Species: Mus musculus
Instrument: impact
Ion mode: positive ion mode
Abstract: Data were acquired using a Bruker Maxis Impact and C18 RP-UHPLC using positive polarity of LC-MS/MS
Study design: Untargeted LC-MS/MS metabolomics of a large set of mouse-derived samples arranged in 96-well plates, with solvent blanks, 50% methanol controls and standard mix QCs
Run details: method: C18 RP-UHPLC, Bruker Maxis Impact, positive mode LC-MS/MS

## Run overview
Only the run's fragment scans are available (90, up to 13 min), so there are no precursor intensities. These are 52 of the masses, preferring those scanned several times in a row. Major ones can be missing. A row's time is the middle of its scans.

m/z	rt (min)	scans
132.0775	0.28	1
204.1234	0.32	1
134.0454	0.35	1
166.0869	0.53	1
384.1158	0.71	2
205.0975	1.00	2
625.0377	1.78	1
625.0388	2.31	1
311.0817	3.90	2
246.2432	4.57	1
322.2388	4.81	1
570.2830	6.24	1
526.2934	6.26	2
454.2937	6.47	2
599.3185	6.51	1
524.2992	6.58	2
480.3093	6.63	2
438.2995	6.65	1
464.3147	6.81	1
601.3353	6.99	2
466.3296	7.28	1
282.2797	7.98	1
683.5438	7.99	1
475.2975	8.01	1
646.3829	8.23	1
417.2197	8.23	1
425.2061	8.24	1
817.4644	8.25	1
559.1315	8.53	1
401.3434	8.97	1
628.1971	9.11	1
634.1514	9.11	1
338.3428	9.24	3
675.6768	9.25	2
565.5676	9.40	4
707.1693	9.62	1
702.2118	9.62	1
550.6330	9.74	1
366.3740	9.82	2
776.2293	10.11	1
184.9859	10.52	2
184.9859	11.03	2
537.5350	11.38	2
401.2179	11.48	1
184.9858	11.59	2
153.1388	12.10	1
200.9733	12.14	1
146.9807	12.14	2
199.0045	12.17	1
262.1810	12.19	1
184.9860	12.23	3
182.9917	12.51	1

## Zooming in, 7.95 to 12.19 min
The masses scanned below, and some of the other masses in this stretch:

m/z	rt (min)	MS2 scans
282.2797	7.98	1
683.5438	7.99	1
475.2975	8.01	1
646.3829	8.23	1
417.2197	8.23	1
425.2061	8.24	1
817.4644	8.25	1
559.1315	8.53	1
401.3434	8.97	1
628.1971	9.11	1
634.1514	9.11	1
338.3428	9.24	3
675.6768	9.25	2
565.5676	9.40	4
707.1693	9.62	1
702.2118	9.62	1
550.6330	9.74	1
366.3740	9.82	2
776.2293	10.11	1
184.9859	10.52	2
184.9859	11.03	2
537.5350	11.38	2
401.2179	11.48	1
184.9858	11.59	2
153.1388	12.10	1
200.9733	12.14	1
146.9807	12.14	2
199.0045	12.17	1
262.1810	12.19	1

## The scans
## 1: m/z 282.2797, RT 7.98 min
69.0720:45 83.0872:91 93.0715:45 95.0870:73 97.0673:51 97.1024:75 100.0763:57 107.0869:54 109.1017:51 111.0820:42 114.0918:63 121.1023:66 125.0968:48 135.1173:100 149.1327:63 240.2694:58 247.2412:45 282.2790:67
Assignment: Mass differences fit C2H2O to 240.2694. Fragments with one fitting formula: 125.0968 C8H13O+, 114.0918 C6H12NO+, 109.1017 C8H13+, 100.0763 C5H10NO+, 97.1024 C7H13+.

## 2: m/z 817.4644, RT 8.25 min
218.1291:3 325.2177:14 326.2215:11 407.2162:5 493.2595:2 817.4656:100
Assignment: C50H66NaO8+; most likely C50H66O8 as [M+Na]+. No structure assigned. This scan alone may not settle the call.
Annotated peaks: 817.4656: C50H66NaO8+ precursor; 325.2177: C22H29O2+
Candidates for C50H66O8 [M+Na]+, with the chance of each: CC(C)(C)c1cc(C(C)(CC(=O)OCCOC(=O)CC(C)(c2ccc(O)c(C(C)(C)C)c2)c2ccc(O)c(C(C)(C)C)c2)c2ccc(O)c(C(C)(C)C)c2)ccc1O 0.37; CC(C)(C)c1cc(O)ccc1C(C)(CC(=O)OCCOC(=O)CC(C)(c1ccc(O)cc1C(C)(C)C)c1ccc(O)cc1C(C)(C)C)c1ccc(O)cc1C(C)(C)C 0.05; not listed 0.58

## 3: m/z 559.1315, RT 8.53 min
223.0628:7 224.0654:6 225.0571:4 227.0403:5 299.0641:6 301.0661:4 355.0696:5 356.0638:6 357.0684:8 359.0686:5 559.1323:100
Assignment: Reads as siloxane background ion. This scan alone may not settle the call.

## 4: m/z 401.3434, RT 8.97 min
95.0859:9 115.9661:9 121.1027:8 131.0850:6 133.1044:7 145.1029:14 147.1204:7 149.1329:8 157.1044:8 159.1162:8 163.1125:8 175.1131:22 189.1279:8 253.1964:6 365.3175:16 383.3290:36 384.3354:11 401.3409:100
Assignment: Fragments with one fitting formula: 163.1125 C11H15O+, 149.1329 C11H17+, 95.0859 C7H11+.

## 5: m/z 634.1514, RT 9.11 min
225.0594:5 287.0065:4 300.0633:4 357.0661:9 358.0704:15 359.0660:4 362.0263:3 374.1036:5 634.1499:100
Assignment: Ranked ion formulas (unconfirmed): C39H24NO8+ 0.11.

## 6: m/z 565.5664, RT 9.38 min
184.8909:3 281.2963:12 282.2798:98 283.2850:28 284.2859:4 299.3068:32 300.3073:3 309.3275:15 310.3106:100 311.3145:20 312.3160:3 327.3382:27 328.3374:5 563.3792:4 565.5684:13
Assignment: The ion is C36H73N2O2+. Class: Fatty Acyls.
Annotated peaks: 565.5684: C36H73N2O2+ precursor; 327.3382: C20H43N2O+; 309.3275: C20H41N2+; 299.3068: C18H39N2O+; 282.2798: C18H36NO+; 281.2963: C18H37N2+

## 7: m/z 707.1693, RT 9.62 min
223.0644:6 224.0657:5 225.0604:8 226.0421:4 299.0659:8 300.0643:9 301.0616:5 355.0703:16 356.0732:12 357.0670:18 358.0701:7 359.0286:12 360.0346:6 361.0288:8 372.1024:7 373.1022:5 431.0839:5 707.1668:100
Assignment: Reads as siloxane background ion. This scan alone may not settle the call.

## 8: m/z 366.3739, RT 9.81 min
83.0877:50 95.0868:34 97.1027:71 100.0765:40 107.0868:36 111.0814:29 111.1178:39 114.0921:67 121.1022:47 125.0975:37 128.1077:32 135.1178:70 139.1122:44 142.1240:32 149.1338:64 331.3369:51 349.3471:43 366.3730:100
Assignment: Tentatively the lipid FA 24:1 amide (C24H47NO, [M+H]+).
Annotated peaks: 366.3730: C24H48NO+ precursor; 349.3471: C24H45O+ (NH3 lost); 331.3369: C24H43+ (H2O + NH3 lost); 149.1338: C11H17+; 142.1240: C8H16NO+; 139.1122: C9H15O+; 135.1178: C10H15+; 128.1077: C7H14NO+; 125.0975: C8H13O+; 121.1022: C9H13+; 114.0921: C6H12NO+; 111.1178: C8H15+; 111.0814: C7H11O+; 107.0868: C8H11+; 100.0765: C5H10NO+; 97.1027: C7H13+; 95.0868: C7H11+

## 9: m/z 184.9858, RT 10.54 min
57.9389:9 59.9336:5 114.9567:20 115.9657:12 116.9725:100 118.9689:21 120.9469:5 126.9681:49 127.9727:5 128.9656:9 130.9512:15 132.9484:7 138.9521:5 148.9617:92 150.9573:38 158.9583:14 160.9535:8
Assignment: Reads as inorganic or metal-containing ion.

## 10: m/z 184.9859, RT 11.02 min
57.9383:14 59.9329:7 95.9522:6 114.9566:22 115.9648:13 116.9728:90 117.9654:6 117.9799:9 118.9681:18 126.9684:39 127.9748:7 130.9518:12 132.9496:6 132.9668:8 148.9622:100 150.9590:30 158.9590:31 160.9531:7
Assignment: Reads as inorganic or metal-containing ion.

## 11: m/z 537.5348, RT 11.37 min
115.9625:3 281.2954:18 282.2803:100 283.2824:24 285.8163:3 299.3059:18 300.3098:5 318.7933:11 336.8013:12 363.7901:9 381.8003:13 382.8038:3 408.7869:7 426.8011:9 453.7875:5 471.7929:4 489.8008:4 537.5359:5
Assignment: [M+H]+ of C34H68N2O2; a weak lead is N-[2-(hexadecanoylamino)ethyl]hexadecanamide, CCCCCCCCCCCCCCCC(=O)NCCNC(=O)CCCCCCCCCCCCCCC or something close to it. Class: Fatty Acyls.
Annotated peaks: 537.5359: C34H69N2O2+ precursor; 282.2803: C18H36NO+

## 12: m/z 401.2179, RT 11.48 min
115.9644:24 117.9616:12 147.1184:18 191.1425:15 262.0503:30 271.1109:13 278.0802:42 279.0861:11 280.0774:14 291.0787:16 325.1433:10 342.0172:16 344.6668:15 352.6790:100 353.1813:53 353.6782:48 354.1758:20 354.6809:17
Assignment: Reads as metal adduct ion.

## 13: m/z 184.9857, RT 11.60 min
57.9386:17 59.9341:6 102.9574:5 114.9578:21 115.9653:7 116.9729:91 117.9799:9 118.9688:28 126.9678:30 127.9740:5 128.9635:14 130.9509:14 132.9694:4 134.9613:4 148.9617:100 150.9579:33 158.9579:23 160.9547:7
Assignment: Reads as inorganic or metal-containing ion.

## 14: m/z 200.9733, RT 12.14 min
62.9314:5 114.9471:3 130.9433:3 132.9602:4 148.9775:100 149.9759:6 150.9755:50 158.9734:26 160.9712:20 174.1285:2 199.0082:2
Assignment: Reads as inorganic or metal-containing ion.

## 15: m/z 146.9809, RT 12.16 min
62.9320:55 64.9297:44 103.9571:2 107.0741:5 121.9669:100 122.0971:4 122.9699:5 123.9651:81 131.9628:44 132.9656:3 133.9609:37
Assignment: Reads as inorganic or metal-containing ion.

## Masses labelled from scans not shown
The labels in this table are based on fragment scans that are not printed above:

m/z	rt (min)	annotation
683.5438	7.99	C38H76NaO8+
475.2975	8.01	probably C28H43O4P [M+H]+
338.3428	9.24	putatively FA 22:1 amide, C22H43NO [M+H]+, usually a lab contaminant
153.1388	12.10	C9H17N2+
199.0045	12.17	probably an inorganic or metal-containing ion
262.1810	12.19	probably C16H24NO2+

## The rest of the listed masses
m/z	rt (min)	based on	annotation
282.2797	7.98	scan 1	unassigned
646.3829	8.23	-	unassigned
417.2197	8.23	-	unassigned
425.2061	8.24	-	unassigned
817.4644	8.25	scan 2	probably C50H66O8 [M+Na]+
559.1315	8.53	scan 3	probably a siloxane background ion
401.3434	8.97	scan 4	unassigned
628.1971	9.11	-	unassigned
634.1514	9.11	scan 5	unassigned
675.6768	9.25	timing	probably [2M+H]+ of the molecule that gives 338.3428 (putatively FA 22:1 amide), usually a lab contaminant
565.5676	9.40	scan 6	C36H73N2O2+
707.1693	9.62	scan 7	probably a siloxane background ion
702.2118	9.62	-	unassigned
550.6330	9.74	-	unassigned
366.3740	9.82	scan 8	tentatively FA 24:1 amide, C24H47NO [M+H]+, usually a lab contaminant
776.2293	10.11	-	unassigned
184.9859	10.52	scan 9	probably an inorganic or metal-containing ion
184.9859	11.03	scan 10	probably an inorganic or metal-containing ion
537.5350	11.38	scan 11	tentatively N-[2-(hexadecanoylamino)ethyl]hexadecanamide or an isomer, C34H68N2O2 [M+H]+, usually a lab contaminant
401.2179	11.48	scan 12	probably a metal adduct ion
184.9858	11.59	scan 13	probably an inorganic or metal-containing ion
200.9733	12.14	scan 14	probably an inorganic or metal-containing ion
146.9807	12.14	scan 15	probably an inorganic or metal-containing ion

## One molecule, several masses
- At 9.24 min, 2 masses probably come from one molecule, putatively FA 22:1 amide (C22H43NO), usually a lab contaminant: 338.3428 [M+H]+ and 675.6768 [2M+H]+.